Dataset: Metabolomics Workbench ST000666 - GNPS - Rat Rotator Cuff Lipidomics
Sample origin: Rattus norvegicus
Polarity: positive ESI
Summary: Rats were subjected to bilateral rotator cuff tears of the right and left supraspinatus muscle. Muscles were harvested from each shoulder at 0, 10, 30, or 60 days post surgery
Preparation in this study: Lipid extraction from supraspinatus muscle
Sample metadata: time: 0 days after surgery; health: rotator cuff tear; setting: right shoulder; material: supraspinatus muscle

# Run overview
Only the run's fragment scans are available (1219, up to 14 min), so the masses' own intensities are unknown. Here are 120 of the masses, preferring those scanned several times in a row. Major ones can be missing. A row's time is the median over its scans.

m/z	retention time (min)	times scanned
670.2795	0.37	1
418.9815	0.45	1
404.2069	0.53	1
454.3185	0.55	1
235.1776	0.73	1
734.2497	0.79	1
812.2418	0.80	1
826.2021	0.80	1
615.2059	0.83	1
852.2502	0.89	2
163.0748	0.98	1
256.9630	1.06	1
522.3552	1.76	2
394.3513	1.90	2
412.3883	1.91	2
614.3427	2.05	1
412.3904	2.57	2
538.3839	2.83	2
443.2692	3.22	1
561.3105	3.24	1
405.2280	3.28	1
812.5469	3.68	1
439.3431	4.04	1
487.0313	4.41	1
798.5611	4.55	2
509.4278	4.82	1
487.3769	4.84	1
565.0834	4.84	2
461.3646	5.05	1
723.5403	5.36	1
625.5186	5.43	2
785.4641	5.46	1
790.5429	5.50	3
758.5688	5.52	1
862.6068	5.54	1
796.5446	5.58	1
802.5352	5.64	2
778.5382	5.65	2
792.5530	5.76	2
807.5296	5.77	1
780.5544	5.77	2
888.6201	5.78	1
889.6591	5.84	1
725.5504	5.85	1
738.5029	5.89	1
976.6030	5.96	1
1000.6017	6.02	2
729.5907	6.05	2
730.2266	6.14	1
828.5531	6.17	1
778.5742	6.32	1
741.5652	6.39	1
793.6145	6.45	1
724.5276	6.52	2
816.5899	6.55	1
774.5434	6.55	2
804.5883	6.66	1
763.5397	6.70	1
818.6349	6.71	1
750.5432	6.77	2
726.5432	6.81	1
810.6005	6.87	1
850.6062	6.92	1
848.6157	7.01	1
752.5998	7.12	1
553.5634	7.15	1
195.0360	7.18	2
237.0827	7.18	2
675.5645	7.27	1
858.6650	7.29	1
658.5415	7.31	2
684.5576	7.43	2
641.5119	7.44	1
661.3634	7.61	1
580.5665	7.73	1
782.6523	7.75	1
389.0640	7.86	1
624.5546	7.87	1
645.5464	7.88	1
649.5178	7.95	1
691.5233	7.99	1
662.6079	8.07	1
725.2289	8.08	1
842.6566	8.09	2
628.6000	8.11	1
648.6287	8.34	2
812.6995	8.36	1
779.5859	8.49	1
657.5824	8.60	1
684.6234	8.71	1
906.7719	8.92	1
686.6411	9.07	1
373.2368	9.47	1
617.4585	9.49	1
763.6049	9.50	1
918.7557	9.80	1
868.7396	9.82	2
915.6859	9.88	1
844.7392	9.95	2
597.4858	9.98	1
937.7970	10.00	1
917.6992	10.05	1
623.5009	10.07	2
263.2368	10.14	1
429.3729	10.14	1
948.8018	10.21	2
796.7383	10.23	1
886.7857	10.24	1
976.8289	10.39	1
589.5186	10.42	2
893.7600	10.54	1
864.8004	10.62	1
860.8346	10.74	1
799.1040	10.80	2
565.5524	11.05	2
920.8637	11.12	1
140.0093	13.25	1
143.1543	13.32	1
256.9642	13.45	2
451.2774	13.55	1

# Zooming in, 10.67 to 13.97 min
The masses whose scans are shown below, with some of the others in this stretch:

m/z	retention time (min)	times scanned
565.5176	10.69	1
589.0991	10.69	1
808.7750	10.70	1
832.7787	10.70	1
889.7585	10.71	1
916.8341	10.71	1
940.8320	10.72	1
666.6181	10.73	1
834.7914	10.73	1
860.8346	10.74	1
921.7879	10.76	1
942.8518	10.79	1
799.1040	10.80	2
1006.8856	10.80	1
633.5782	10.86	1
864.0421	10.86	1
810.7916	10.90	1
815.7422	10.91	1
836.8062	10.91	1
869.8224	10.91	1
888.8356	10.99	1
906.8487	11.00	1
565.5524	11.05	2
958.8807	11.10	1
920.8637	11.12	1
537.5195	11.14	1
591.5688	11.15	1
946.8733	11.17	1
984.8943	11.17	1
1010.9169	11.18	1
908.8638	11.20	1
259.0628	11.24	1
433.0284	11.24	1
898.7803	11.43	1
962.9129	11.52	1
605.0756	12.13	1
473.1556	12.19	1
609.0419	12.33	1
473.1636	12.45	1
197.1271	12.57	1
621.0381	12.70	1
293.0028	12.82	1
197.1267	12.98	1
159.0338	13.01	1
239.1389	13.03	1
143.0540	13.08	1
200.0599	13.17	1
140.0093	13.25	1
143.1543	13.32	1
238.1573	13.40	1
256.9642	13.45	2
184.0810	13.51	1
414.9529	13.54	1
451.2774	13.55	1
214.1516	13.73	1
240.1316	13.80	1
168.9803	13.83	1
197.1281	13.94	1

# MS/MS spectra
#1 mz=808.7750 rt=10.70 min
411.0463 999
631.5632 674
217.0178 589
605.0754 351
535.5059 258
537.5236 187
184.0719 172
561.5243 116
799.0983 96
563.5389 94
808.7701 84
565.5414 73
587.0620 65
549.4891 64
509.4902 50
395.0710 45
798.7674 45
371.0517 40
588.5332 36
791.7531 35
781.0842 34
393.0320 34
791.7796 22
The ion is C51H102NO5+.

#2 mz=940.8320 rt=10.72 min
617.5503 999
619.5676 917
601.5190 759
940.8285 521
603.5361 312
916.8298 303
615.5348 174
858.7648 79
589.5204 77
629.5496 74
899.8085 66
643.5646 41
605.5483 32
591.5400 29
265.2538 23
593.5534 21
Likely formula C60H106O6 ([M+NH4]+, ion C60H110NO6+). Class: Glycerolipids.
Peak formulas, by exact mass:
589.5204: C38H69O4+
601.5190: C39H69O4+
603.5361: C39H71O4+
615.5348: C40H71O4+
617.5503: C40H73O4+
619.5676: C40H75O4+
629.5496: C41H73O4+
643.5646: C42H75O4+
899.8085: C58H107O6+
940.8285: C60H110NO6+ precursor

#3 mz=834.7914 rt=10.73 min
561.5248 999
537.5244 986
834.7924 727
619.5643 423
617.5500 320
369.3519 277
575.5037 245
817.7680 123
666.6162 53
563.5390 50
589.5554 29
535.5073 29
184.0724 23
Likely formula C53H100O5 ([M+NH4]+, ion C53H104NO5+). Class: Glycerolipids.
Peak formulas, by exact mass:
369.3519: C27H45+
537.5244: C35H69O3+
561.5248: C37H69O3+
563.5390: C37H71O3+
619.5643: C40H75O4+
817.7680: C53H101O5+
834.7924: C53H104NO5+ precursor

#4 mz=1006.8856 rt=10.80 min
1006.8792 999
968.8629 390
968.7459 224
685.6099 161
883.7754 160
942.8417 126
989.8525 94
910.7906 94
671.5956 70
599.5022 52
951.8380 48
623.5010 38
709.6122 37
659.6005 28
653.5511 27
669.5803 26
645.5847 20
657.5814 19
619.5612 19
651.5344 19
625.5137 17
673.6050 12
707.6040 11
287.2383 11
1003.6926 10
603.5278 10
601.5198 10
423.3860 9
The ion is C65H116NO6+. Class: Glycerolipids. A better scan would help confirm this.
Peak formulas, by exact mass:
599.5022: C39H67O4+
623.5010: C41H67O4+
651.5344: C43H71O4+
653.5511: C43H73O4+
657.5814: C43H77O4+
669.5803: C44H77O4+
671.5956: C44H79O4+
685.6099: C45H81O4+
709.6122: C47H81O4+
883.7754: C57H103O6+
910.7906: C58H104NO6+
942.8417: C64H110O4+•
951.8380: C62H111O6+
968.8629: C62H114NO6+
989.8525: C65H113O6+
1006.8792: C65H116NO6+ precursor

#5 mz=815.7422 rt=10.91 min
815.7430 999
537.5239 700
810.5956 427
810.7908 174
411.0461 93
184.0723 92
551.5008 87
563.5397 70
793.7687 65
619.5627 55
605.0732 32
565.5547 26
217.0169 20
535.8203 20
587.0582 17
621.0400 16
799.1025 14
Tentative composition C51H100NaO5+.
Peak formulas, by exact mass:
537.5239: C35H69O3+
619.5627: C38H76NaO4+
815.7430: C51H100NaO5+ precursor

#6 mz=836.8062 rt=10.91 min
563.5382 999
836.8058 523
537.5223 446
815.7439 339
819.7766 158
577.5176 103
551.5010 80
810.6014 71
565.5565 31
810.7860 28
Tentative composition C53H106NO5+.
Peak formulas, by exact mass:
537.5223: C35H69O3+
551.5010: C35H67O4+
563.5382: C37H71O3+
819.7766: C53H103O5+
836.8058: C53H106NO5+ precursor

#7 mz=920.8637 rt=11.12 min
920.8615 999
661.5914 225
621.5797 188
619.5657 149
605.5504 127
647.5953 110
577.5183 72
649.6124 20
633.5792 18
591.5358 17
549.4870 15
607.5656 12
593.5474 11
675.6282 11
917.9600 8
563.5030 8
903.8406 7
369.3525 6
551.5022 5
triacylglycerol; TG 55:1; C58H110O6; [M+NH4]+. Sum composition; the individual chains are not resolved.
Peak formulas, by exact mass:
549.4870: C35H65O4+
577.5183: C37H69O4+
591.5358: C38H71O4+
593.5474: C38H73O4+
605.5504: C39H73O4+
607.5656: C39H75O4+
619.5657: C40H75O4+
621.5797: C40H77O4+
633.5792: C41H77O4+
647.5953: C42H79O4+
649.6124: C42H81O4+
675.6282: C44H83O4+
920.8615: C58H114NO6+ precursor

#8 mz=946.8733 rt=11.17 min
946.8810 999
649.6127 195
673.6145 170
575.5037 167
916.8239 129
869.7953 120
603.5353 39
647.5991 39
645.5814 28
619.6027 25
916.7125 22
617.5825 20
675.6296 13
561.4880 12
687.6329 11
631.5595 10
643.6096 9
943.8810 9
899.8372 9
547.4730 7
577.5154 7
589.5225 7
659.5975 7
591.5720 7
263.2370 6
Likely formula C60H112O6 ([M+NH4]+, ion C60H116NO6+). Class: Glycerolipids.
Peak formulas, by exact mass:
561.4880: C36H65O4+
575.5037: C37H67O4+
603.5353: C39H71O4+
619.6027: C41H79O3+
645.5814: C42H77O4+
647.5991: C42H79O4+
649.6127: C42H81O4+
673.6145: C44H81O4+
675.6296: C44H83O4+
869.7953: C57H105O5+
946.8810: C60H116NO6+ precursor

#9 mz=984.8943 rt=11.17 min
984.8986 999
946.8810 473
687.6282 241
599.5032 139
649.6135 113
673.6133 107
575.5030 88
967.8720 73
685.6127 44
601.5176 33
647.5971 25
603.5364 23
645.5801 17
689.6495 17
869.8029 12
The ion is C63H118NO6+. Class: Glycerolipids.
Peak formulas, by exact mass:
575.5030: C37H67O4+
599.5032: C39H67O4+
601.5176: C39H69O4+
603.5364: C39H71O4+
647.5971: C42H79O4+
649.6135: C42H81O4+
673.6133: C44H81O4+
685.6127: C45H81O4+
687.6282: C45H83O4+
946.8810: C60H116NO6+
967.8720: C63H115O6+
984.8986: C63H118NO6+ precursor

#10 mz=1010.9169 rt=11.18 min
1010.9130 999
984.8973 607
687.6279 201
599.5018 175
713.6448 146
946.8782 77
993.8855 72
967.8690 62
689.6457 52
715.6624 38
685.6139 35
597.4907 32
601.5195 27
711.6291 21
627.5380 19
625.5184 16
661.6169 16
Tentative composition C65H120NO6+. A better scan would help confirm this.
Peak formulas, by exact mass:
597.4907: C39H65O4+
599.5018: C39H67O4+
601.5195: C39H69O4+
685.6139: C45H81O4+
687.6279: C45H83O4+
689.6457: C45H85O4+
713.6448: C47H85O4+
715.6624: C47H87O4+
946.8782: C60H116NO6+
967.8690: C63H115O6+
984.8973: C63H118NO6+
993.8855: C65H117O6+
1010.9130: C65H120NO6+ precursor

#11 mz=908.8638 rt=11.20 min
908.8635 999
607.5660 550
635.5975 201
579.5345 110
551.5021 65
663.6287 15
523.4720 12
Level 3: TG 54:0 | C57H110O6 | [M+NH4]+. Sum composition; the individual chains are not resolved.
Peak formulas, by exact mass:
551.5021: C35H67O4+
579.5345: C37H71O4+
607.5660: C39H75O4+
635.5975: C41H79O4+
908.8635: C57H114NO6+ precursor

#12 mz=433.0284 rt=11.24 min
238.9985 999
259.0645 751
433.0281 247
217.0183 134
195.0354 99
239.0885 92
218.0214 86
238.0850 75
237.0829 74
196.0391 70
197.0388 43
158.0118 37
Ranked ion formulas (unconfirmed): C11H16N4NaO9P2+ 0.10. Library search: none.

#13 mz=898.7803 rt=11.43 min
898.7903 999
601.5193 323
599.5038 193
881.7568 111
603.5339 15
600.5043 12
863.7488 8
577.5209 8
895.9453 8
Likely formula C57H100O6 ([M+NH4]+, ion C57H104NO6+). Class: Glycerolipids.
Peak formulas, by exact mass:
599.5038: C39H67O4+
601.5193: C39H69O4+
603.5339: C39H71O4+
881.7568: C57H101O6+
898.7903: C57H104NO6+ precursor

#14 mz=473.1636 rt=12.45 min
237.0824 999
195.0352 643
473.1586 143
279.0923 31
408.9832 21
Ranked ion formulas (unconfirmed): C25H31O5P2+ 0.50. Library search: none.

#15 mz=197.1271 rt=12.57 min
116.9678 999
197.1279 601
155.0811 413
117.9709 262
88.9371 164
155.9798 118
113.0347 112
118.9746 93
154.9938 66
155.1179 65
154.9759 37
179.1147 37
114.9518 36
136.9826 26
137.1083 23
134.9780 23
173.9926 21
Mass differences fit C3H6 to 155.0811. By mass alone: 113.0347 C4H5N2O2+. Formula: undetermined. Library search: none.

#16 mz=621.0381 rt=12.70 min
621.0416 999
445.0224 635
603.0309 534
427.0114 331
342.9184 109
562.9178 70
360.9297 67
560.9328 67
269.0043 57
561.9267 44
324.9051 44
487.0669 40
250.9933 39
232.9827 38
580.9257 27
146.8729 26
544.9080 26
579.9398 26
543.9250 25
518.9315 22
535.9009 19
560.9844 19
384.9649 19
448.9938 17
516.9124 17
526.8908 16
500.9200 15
Formula: undetermined. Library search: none.

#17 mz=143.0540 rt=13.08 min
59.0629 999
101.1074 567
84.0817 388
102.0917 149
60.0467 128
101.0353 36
Formula: undetermined. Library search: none.

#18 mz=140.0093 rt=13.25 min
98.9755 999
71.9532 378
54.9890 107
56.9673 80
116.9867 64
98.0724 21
Likely inorganic or metal-containing ion.

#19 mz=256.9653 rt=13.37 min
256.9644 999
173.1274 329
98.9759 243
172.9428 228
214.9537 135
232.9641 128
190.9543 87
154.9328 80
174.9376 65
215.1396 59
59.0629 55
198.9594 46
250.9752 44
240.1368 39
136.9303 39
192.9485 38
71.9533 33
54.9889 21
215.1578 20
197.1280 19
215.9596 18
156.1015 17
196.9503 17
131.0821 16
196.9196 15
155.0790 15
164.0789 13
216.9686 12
Likely inorganic or metal-containing ion.

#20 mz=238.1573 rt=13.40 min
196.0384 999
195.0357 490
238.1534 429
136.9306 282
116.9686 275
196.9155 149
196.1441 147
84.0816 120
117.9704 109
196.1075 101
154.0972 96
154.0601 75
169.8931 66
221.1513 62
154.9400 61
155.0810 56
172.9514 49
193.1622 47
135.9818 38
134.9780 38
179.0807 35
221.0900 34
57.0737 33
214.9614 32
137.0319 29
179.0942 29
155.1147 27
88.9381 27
By mass alone: 84.0816 C5H10N+. Formula: undetermined. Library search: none.

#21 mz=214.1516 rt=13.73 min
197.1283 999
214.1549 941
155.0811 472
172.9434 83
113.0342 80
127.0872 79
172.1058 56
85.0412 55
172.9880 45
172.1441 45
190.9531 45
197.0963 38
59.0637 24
Formula: undetermined. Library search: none.

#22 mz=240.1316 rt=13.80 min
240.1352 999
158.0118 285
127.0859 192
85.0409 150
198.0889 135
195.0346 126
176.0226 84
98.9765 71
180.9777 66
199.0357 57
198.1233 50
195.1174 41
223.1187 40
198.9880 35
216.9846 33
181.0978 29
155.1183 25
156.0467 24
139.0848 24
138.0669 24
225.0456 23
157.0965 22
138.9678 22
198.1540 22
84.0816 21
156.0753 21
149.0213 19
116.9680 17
By mass alone: 155.1183 C8H15N2O+, 84.0816 C5H10N+. Formula: undetermined. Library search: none.

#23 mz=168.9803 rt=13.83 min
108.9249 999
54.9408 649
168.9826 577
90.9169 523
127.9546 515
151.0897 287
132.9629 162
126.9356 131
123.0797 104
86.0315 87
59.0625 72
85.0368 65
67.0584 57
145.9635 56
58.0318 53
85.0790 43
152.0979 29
Likely inorganic or metal-containing ion.

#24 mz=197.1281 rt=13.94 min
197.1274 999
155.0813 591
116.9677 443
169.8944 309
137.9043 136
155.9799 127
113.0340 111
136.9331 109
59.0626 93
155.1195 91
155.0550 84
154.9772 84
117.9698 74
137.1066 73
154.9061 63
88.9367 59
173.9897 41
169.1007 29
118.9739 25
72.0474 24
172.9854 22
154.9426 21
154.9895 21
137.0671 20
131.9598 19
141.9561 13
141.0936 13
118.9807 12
Likely formula C10H16N2O2 ([M+H]+, ion C10H17N2O2+).

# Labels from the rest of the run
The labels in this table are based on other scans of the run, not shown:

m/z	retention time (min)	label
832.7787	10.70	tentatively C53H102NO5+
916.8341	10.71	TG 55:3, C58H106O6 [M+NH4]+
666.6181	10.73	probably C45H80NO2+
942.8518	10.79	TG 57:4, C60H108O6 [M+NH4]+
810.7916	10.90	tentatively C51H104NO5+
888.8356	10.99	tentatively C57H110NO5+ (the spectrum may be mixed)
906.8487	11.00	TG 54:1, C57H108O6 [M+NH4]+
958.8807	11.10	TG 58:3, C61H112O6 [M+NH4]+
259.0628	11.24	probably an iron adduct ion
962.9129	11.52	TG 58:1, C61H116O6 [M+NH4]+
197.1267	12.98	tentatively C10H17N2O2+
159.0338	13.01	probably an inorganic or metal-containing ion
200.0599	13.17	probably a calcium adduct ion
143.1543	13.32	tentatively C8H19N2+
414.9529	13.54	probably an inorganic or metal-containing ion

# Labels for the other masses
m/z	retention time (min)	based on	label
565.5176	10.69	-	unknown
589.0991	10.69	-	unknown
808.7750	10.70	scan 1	probably C51H102NO5+
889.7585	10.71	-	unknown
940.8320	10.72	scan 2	probably C60H106O6 [M+NH4]+
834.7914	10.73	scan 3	probably C53H100O5 [M+NH4]+
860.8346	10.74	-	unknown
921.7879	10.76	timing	probably [M+Na]+ of the molecule that gives 916.8341 (TG 55:3)
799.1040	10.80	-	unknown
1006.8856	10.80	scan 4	probably C65H116NO6+
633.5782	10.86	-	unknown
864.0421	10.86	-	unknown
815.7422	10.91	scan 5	tentatively C51H100NaO5+
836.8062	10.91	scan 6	tentatively C53H106NO5+
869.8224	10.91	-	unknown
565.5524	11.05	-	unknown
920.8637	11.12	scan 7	TG 55:1, C58H110O6 [M+NH4]+
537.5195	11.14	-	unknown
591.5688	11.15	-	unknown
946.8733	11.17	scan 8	probably C60H112O6 [M+NH4]+
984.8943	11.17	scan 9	C63H118NO6+
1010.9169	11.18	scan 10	tentatively C65H120NO6+
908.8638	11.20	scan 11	TG 54:0, C57H110O6 [M+NH4]+
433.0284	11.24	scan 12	unknown
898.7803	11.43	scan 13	probably C57H100O6 [M+NH4]+
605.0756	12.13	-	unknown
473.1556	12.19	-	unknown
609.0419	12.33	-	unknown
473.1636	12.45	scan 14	unknown
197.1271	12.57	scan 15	unknown
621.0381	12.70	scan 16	unknown
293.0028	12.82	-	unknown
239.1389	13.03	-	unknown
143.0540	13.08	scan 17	unknown
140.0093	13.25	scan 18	probably an inorganic or metal-containing ion
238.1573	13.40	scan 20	unknown
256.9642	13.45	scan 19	probably an inorganic or metal-containing ion
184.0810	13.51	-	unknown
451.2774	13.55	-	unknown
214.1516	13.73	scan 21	unknown
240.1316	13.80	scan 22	unknown
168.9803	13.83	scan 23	probably an inorganic or metal-containing ion
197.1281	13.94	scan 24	probably C10H16N2O2 [M+H]+

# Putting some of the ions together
- At 10.71 min, 2 masses probably come from one molecule, TG 55:3 (C58H106O6): 916.8341 [M+NH4]+ and 921.7879 [M+Na]+.